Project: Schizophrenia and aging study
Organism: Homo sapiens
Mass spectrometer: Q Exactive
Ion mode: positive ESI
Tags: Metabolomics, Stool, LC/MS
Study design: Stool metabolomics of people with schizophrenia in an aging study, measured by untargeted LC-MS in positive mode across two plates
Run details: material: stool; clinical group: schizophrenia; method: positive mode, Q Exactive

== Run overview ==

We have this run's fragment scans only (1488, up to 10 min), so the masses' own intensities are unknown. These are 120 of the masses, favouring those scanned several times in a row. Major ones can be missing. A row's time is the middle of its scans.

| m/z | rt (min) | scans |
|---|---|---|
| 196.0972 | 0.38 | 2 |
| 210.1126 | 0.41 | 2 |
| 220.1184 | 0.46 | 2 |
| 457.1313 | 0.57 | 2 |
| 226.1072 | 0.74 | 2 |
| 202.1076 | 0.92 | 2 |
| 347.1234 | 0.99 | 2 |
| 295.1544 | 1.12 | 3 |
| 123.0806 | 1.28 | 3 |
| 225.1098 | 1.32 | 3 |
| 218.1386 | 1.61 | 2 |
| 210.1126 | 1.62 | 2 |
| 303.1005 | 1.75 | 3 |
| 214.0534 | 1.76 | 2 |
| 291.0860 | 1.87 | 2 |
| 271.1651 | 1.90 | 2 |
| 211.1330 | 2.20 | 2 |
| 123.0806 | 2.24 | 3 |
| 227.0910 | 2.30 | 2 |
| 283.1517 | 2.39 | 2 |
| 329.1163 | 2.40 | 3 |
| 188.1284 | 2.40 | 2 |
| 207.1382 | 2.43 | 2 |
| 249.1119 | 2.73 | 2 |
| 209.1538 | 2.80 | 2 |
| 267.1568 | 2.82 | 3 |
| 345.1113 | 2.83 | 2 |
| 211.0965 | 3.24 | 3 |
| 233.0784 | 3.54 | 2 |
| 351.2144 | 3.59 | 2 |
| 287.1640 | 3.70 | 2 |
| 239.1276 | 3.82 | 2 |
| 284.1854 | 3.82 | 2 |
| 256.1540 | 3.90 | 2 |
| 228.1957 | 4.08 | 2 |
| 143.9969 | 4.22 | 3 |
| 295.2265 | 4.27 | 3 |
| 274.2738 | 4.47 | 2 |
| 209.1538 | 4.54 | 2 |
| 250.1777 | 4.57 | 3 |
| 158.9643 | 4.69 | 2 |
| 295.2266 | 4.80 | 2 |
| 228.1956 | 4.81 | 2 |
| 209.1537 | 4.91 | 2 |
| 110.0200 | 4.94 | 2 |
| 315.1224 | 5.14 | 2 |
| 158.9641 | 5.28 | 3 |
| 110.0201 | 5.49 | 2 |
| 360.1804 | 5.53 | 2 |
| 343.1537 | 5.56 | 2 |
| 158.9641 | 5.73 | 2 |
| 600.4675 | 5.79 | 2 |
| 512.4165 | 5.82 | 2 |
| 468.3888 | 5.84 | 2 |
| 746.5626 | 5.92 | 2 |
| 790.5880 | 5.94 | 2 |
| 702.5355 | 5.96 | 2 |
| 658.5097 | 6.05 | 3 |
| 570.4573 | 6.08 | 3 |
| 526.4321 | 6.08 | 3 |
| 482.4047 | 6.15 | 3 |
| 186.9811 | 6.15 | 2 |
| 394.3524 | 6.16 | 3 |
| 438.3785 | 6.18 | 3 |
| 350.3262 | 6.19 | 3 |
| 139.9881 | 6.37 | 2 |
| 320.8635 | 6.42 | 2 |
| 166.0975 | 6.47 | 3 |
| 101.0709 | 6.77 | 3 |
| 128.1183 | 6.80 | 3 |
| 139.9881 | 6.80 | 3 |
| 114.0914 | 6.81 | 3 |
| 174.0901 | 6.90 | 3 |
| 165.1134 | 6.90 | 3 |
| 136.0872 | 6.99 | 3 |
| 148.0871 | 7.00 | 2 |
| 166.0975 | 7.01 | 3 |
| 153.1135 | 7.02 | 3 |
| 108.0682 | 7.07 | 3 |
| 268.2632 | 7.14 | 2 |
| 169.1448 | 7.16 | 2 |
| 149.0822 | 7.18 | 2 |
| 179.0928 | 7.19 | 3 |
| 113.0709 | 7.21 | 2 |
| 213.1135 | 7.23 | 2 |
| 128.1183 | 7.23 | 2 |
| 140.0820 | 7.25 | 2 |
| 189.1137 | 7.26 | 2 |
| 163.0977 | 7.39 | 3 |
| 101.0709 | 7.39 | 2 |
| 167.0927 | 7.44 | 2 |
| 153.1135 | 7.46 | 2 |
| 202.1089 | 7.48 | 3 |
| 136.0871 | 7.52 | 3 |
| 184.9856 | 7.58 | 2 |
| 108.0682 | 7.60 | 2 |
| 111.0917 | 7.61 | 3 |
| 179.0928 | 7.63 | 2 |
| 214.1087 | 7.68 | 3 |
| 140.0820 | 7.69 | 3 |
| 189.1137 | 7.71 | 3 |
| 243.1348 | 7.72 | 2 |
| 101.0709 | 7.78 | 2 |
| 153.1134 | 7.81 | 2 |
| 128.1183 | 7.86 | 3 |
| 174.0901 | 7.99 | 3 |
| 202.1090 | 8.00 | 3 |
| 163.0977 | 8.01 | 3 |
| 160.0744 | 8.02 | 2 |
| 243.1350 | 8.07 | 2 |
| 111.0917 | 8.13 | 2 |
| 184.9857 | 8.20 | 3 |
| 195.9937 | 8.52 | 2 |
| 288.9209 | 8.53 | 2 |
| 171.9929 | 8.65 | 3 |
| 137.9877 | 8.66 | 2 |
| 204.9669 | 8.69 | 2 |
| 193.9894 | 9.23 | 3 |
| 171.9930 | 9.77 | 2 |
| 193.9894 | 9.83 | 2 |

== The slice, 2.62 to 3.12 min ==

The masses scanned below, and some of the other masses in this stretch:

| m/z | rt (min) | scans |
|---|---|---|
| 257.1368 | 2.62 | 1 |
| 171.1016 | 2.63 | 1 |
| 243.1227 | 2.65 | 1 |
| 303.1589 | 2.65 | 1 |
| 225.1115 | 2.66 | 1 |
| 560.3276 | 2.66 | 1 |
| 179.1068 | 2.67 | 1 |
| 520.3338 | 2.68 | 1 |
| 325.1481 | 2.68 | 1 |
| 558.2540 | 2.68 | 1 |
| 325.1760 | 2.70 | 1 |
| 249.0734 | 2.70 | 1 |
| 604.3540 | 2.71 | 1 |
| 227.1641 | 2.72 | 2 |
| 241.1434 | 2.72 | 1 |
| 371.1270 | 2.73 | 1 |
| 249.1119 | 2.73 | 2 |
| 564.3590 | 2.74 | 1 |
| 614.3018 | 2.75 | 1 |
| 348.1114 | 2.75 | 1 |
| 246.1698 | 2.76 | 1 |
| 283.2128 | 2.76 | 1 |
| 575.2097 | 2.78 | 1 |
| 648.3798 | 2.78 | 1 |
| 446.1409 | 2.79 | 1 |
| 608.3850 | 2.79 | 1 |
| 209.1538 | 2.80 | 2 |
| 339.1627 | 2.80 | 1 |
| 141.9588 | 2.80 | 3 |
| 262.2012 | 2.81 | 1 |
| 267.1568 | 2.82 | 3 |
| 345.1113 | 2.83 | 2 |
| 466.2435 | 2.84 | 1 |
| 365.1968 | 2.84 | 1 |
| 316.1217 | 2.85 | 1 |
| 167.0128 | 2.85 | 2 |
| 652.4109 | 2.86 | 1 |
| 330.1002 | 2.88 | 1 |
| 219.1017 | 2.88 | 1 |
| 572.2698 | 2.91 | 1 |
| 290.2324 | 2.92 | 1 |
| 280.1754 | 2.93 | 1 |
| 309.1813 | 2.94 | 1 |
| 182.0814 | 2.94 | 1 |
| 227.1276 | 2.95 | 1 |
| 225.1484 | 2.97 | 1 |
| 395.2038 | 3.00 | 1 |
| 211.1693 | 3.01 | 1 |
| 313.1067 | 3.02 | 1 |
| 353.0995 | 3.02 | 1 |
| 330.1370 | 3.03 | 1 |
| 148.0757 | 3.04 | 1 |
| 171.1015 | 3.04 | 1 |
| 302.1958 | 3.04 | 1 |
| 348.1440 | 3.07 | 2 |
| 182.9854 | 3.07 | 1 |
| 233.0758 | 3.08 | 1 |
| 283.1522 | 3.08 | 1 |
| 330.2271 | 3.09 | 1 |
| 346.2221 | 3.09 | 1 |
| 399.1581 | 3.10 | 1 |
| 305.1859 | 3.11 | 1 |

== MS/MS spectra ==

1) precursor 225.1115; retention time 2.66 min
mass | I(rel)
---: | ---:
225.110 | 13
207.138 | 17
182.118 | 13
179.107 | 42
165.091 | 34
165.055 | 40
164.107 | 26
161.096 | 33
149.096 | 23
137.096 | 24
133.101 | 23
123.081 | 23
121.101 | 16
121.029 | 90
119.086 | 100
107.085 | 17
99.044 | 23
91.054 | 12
Ion C12H17O4+, likely [M+H]+ of C12H16O4; structure open. Confidence 0.85.
Fragment ions:
- 91.054: C7H7+
- 99.044: C5H7O2+
- 107.085: C8H11+
- 119.086: C9H11+
- 121.029: C7H5O2+
- 121.101: C9H13+
- 123.081: C8H11O+
- 133.101: C10H13+
- 137.096: C9H13O+
- 149.096: C10H13O+
- 161.096: C11H13O+
- 165.055: C9H9O3+
- 165.091: C10H13O2+
- 179.107: C11H15O2+
- 225.110: precursor

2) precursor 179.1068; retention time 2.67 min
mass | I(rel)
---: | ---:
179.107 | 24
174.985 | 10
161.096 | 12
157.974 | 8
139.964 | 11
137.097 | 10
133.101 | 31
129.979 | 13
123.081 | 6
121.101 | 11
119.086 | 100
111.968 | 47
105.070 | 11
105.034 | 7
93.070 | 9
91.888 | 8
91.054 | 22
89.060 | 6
Ion C11H15O2+, likely [M+H]+ of C11H14O2; structure open. Confidence 0.77.
Fragment ions:
- 91.054: C7H7+
- 93.070: C7H9+
- 105.034: C7H5O+
- 105.070: C8H9+
- 119.086: C9H11+
- 121.101: C9H13+
- 123.081: C8H11O+
- 133.101: C10H13+
- 137.097: C9H13O+
- 161.096: C11H13O+
- 179.107: precursor

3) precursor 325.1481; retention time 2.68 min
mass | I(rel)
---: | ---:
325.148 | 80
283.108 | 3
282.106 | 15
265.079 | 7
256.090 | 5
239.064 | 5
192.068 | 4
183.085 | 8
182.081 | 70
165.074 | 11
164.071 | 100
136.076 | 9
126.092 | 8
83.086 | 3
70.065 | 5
Low-mass fragments fit 136.076 C8H10NO+, 126.092 C7H12NO+, 70.065 C4H8N+. Tentative formulas, best first: C12H22N4NaO5+, score 0.26. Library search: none.

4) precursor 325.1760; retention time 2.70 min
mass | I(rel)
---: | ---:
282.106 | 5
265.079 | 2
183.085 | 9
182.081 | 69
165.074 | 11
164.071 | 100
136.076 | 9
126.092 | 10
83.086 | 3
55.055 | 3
Ion C16H25N2O5+, likely [M+H]+ of C16H24N2O5; structure open. This scan alone may not settle the call. Confidence 0.70.
Fragment ions:
- 126.092: C7H12NO+
- 136.076: C8H10NO+
- 164.071: C9H10NO2+
- 182.081: C9H12NO3+

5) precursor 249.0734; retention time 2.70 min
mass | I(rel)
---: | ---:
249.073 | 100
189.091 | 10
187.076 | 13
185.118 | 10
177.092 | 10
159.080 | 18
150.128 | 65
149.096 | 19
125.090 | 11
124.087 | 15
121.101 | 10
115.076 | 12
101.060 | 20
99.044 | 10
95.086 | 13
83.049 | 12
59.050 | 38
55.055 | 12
Ion C11H14NaO5+, likely [M+Na]+ of C11H14O5; structure open. This ion alone may not settle the call. Confidence 0.88.
Fragment ions:
- 55.055: C4H7+
- 59.050: C3H7O+
- 83.049: C5H7O+
- 95.086: C7H11+
- 99.044: C5H7O2+
- 101.060: C5H9O2+
- 115.076: C6H11O2+
- 121.101: C9H13+
- 249.073: precursor

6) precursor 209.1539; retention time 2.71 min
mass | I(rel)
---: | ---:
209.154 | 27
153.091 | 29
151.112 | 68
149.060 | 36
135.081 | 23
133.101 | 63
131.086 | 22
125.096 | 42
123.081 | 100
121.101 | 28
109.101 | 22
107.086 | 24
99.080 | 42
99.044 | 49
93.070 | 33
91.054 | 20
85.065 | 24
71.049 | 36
Losses from the precursor: C4H8 to 153.091. Low-mass fragments fit 153.091 C9H13O2+, 151.112 C10H15O+, 135.081 C9H11O+, 133.101 C10H13+, 125.096 C8H13O+, 123.081 C8H11O+, 121.101 C9H13+, 109.101 C8H13+, 107.086 C8H11+, 99.080 C6H11O+, 99.044 C5H7O2+, 93.070 C7H9+, 91.054 C7H7+, 85.065 C5H9O+, 71.049 C4H7O+. Commonly read as 91.054 (benzyl or tropylium), though other structures fit. No confident formula. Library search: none.

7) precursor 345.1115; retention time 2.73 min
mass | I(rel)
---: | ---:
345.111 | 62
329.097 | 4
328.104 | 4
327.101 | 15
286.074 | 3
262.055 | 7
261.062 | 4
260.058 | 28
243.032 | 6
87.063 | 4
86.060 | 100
Ion C14H21N2O6S+, likely [M+H]+ of C14H20N2O6S; structure open. This scan alone may not settle the call. Confidence 0.72.
Fragment ions:
- 86.060: C4H8NO+
- 243.032: C10H11O5S+
- 260.058: C10H14NO5S+
- 327.101: C14H19N2O5S+
- 345.111: precursor

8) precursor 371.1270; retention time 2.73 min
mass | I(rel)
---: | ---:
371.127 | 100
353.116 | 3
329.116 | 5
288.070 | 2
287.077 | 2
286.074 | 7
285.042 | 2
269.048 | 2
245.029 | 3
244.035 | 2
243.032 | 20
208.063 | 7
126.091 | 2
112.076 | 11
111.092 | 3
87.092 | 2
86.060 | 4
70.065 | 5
Losses from the precursor: H2O to 353.116, C2H2O to 329.116. Low-mass fragments fit 126.091 C7H12NO+, 112.076 C6H10NO+, 111.092 C6H11N2+, 87.092 C4H11N2+, 86.060 C4H8NO+, 70.065 C4H8N+. Commonly read as 70.065 (proline immonium), though other structures fit. Tentative formulas, best first: C19H20ClN4O2+, score 0.44; C16H23N2O6S+, score 0.41. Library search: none.

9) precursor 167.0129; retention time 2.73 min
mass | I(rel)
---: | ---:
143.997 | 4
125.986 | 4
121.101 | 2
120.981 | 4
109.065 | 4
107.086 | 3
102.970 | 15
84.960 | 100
Likely inorganic or metal-containing ion. Confidence 0.80.

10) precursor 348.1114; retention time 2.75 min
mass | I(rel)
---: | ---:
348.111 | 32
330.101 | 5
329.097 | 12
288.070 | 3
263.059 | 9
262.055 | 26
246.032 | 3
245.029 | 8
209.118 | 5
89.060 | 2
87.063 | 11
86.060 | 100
Tentative composition C14H22NO7S+. This ion alone may not settle the call. Confidence 0.55.
Fragment ions:
- 86.060: C4H8NO+
- 209.118: C12H17O3+
- 348.111: precursor

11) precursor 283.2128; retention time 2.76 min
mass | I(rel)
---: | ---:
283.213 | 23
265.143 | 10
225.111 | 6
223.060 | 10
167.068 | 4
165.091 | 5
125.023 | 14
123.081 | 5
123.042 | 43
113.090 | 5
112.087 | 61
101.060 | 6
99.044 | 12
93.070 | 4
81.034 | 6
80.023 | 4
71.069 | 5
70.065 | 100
Low-mass fragments fit 112.087 C5H10N3+, 81.034 C5H5O+, 70.065 C4H8N+. Commonly read as 70.065 (proline immonium), though other structures fit. No confident formula. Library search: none.

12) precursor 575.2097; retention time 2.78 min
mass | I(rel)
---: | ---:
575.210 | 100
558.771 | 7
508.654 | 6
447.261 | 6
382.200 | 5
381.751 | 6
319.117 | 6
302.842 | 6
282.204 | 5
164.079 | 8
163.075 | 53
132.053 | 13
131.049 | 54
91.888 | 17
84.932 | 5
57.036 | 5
Tentative composition C27H36NaO12+. Confidence 0.60.
Fragment ions:
- 131.049: C9H7O+
- 163.075: C10H11O2+
- 319.117: C17H19O6+
- 575.210: precursor

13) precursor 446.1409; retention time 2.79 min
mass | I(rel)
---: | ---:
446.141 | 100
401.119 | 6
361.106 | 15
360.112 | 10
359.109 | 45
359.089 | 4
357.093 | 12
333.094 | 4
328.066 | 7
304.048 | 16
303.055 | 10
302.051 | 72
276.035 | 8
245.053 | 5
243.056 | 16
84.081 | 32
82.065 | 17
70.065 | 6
Low-mass fragments fit 84.081 C5H10N+, 82.065 C5H8N+, 70.065 C4H8N+. Commonly read as 84.081 (lysine or pipecolate immonium), though other structures fit. No confident formula. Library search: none.

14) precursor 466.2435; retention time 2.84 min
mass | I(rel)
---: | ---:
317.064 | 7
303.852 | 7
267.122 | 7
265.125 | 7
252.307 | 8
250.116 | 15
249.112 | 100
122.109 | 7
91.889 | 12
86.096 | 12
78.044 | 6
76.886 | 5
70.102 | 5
Tentative composition C24H36NO8+. This scan alone may not settle the call. Confidence 0.76.
Fragment ions:
- 249.112: C14H17O4+

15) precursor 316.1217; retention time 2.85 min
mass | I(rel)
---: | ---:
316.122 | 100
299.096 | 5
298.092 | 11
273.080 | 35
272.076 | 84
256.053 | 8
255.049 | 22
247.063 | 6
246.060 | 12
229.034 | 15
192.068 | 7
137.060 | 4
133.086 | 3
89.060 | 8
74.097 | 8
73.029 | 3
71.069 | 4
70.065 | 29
Low-mass fragments fit 89.060 C4H9O2+, 74.097 C4H12N+, 70.065 C4H8N+. Commonly read as 70.065 (proline immonium), though other structures fit. No confident formula. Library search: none.

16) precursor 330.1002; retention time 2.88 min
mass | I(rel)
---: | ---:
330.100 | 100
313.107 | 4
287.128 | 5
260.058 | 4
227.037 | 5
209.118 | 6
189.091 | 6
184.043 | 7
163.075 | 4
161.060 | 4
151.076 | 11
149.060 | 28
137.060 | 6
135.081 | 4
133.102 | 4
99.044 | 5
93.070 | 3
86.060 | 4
Tentative composition C14H20NO6S+. Confidence 0.59.
Fragment ions:
- 86.060: C4H8NO+
- 93.070: C7H9+
- 99.044: C5H7O2+
- 133.102: C10H13+
- 135.081: C9H11O+
- 137.060: C8H9O2+
- 149.060: C9H9O2+
- 151.076: C9H11O2+
- 161.060: C10H9O2+
- 163.075: C10H11O2+
- 184.043: C8H10NO2S+
- 189.091: C12H13O2+
- 209.118: C12H17O3+
- 227.037: C10H11O4S+
- 260.058: C10H14NO5S+
- 330.100: precursor

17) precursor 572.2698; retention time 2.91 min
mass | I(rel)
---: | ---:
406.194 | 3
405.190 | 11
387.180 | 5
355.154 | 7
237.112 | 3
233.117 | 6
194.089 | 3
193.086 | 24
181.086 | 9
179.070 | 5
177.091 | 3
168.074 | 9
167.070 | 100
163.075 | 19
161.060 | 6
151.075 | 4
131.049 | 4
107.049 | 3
[M+NH4]+ of C27H38O12; a weak lead is Ssioriside, COc1cc(CC(CO)C(COC2OCC(O)C(O)C2O)Cc2cc(OC)c(O)c(OC)c2)cc(OC)c1O or something close to it. Confidence 0.69. Likely class: Lignan glycosides.
Fragment ions:
- 131.049: C9H7O+
- 151.075: C9H11O2+
- 161.060: C10H9O2+
- 163.075: C10H11O2+
- 167.070: C9H11O3+
- 179.070: C10H11O3+
- 181.086: C10H13O3+
- 193.086: C11H13O3+
- 233.117: C14H17O3+
- 405.190: C22H29O7+

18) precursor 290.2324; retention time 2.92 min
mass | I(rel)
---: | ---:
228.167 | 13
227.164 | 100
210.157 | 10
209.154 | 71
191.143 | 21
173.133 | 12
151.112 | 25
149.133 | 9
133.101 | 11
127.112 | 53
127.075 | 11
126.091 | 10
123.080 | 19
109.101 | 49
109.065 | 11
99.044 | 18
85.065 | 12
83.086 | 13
Ion C15H32NO4+, likely [M+NH4]+ of C15H28O4; structure open. Confidence 0.83.
Fragment ions:
- 83.086: C6H11+
- 85.065: C5H9O+
- 99.044: C5H7O2+
- 109.065: C7H9O+
- 109.101: C8H13+
- 123.080: C8H11O+
- 127.075: C7H11O2+
- 127.112: C8H15O+
- 133.101: C10H13+
- 149.133: C11H17+
- 151.112: C10H15O+
- 173.133: C13H17+
- 191.143: C13H19O+
- 209.154: C13H21O2+
- 227.164: C13H23O3+

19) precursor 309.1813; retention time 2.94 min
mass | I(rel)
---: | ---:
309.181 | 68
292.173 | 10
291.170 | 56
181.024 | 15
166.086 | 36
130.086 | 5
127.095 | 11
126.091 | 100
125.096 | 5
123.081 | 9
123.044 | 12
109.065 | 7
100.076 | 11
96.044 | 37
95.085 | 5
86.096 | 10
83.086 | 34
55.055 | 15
Tentative composition C16H25N2O4+. This scan alone may not settle the call. Confidence 0.83.
Fragment ions:
- 55.055: C4H7+
- 83.086: C6H11+
- 86.096: C5H12N+
- 95.085: C7H11+
- 96.044: C5H6NO+
- 100.076: C5H10NO+
- 109.065: C7H9O+
- 123.044: C7H7O2+
- 123.081: C8H11O+
- 125.096: C8H13O+
- 126.091: C7H12NO+
- 130.086: C6H12NO2+
- 166.086: C9H12NO2+
- 181.024: C7H5N2O4+
- 291.170: C16H23N2O3+
- 309.181: precursor

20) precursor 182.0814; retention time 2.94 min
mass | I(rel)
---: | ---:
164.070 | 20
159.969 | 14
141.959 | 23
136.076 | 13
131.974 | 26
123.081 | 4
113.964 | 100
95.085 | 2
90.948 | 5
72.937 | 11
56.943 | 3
Tentative composition C9H12NO3+. Some main peaks are unassigned, so the spectrum may be mixed.

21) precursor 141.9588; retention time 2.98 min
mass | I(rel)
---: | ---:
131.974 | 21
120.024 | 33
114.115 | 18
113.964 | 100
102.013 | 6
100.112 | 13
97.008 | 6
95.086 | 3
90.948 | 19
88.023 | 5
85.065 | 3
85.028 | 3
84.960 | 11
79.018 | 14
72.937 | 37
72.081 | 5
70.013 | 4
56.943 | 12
Likely inorganic or metal-containing ion. Confidence 0.80.

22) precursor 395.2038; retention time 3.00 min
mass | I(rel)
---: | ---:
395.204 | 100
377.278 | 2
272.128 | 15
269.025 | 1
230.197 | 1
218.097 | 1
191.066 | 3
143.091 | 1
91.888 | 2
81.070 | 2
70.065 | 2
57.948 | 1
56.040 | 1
Low-mass fragments fit 81.070 C6H9+, 70.065 C4H8N+. No confident formula. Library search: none.

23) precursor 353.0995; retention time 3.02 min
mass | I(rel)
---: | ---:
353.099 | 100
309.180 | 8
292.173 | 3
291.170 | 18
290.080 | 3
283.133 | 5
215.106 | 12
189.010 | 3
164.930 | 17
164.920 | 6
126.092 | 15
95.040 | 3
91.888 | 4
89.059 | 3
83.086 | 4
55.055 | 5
Tentative composition C18H18NaO6+. This ion alone may not settle the call.

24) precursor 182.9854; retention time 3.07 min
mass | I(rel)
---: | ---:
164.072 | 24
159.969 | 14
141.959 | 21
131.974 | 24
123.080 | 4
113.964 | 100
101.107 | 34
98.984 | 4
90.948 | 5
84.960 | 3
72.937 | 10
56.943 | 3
Likely inorganic or metal-containing ion. Confidence 0.80.

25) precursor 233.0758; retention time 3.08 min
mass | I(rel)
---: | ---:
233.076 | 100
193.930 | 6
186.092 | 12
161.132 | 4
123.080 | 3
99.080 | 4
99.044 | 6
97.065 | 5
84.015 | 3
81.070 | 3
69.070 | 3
Low-mass fragments fit 99.044 C5H7O2+, 81.070 C6H9+. No confident formula. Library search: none.

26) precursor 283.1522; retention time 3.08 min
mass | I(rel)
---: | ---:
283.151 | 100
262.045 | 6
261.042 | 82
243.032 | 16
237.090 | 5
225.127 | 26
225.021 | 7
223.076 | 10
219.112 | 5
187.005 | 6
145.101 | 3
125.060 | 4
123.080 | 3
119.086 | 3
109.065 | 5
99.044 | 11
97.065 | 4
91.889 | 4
Low-mass fragments fit 109.065 C7H9O+, 99.044 C5H7O2+, 97.065 C6H9O+. No confident formula. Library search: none.

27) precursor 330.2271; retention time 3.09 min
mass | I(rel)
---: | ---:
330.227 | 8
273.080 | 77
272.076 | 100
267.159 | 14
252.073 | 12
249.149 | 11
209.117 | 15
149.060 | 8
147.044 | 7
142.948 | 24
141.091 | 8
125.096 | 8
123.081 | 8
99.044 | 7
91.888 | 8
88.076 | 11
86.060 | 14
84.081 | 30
Tentative composition C17H32NO5+. This scan alone may not settle the call. Some main peaks are unassigned, so the spectrum may be mixed.

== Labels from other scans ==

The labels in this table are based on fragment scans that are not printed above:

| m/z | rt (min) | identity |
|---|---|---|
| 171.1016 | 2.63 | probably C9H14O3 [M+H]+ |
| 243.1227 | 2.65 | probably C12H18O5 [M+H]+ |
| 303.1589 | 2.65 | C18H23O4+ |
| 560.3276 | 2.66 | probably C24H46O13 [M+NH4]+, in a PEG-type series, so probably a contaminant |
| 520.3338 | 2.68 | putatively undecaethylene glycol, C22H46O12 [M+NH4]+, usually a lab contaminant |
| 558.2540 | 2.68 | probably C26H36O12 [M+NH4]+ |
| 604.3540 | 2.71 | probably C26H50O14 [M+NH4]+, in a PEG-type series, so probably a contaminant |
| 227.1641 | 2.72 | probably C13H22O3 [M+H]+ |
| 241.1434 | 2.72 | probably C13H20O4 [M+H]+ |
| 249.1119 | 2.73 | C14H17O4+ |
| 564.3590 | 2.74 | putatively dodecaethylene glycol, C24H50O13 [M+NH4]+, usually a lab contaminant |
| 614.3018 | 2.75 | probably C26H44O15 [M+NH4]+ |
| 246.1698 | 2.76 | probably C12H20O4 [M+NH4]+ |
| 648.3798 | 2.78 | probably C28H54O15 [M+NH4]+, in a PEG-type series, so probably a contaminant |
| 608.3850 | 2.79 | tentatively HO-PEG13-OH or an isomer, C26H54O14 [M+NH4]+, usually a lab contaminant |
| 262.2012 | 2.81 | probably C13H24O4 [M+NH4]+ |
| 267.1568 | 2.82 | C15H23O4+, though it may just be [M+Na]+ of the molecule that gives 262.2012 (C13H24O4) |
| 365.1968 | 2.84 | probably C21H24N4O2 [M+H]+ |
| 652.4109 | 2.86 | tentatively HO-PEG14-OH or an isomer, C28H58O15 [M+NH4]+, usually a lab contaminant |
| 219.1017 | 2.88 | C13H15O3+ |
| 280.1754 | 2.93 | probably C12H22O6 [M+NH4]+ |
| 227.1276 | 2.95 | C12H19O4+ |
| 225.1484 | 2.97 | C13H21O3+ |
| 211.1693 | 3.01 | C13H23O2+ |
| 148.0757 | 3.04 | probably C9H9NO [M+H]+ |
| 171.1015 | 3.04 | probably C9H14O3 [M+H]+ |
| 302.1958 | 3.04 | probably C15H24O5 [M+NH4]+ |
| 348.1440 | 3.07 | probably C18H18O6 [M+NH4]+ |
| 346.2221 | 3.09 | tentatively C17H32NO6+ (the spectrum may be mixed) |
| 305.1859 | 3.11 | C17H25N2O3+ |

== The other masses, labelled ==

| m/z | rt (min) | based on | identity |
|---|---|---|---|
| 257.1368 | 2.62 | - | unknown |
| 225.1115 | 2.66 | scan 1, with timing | probably [M+H-H2O]+ of the molecule that gives 243.1227 (C12H18O5) |
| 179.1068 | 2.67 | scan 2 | probably C11H14O2 [M+H]+ |
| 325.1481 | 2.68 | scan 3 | unknown |
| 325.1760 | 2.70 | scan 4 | probably C16H24N2O5 [M+H]+ |
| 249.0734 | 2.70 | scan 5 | probably C11H14O5 [M+Na]+ |
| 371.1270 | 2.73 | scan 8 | unknown |
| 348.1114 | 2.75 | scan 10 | tentatively C14H22NO7S+ |
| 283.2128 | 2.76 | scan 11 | unknown |
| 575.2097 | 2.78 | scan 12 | tentatively C27H36NaO12+ |
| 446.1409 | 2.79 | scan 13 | unknown |
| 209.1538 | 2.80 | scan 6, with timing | probably [M+H-H2O]+ of the molecule that gives 227.1641 (C13H22O3) |
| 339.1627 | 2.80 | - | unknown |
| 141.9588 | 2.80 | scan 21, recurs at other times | probably an inorganic or metal-containing ion (perhaps background, or a peak's tail) |
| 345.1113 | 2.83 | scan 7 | probably C14H20N2O6S [M+H]+ |
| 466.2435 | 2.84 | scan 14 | tentatively C24H36NO8+ |
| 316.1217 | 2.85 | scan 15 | unknown |
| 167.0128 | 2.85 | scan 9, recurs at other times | probably an inorganic or metal-containing ion (perhaps background, or a peak's tail) |
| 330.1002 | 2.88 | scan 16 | tentatively C14H20NO6S+ |
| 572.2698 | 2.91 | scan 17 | tentatively Ssioriside or an isomer, C27H38O12 [M+NH4]+ |
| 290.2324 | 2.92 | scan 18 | probably C15H28O4 [M+NH4]+ |
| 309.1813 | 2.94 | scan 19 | tentatively C16H25N2O4+ |
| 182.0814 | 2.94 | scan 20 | tentatively C9H12NO3+ (the spectrum may be mixed) |
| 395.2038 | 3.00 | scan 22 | unknown |
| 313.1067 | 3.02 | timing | probably [M+H-H2O]+ of the molecule that gives 348.1440 (C18H18O6) |
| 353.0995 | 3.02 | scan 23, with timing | probably [M+Na]+ of the molecule that gives 348.1440 (C18H18O6) |
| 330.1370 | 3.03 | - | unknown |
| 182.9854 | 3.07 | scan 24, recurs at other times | probably an inorganic or metal-containing ion (perhaps background, or a peak's tail) |
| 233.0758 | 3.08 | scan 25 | unknown |
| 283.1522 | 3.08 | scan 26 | unknown |
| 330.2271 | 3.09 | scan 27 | tentatively C17H32NO5+ (the spectrum may be mixed) |
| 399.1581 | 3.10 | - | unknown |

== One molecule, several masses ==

- At 2.65 min, 2 masses probably come from one molecule, C12H18O5: 243.1227 [M+H]+ and 225.1115 [M+H-H2O]+.
- At 2.72 min, 2 masses probably come from one molecule, C13H22O3: 227.1641 [M+H]+ and 209.1538 [M+H-H2O]+.
- At 3.07 min, 3 masses probably come from one molecule, C18H18O6: 348.1440 [M+NH4]+, 353.0995 [M+Na]+ and 313.1067 [M+H-H2O]+.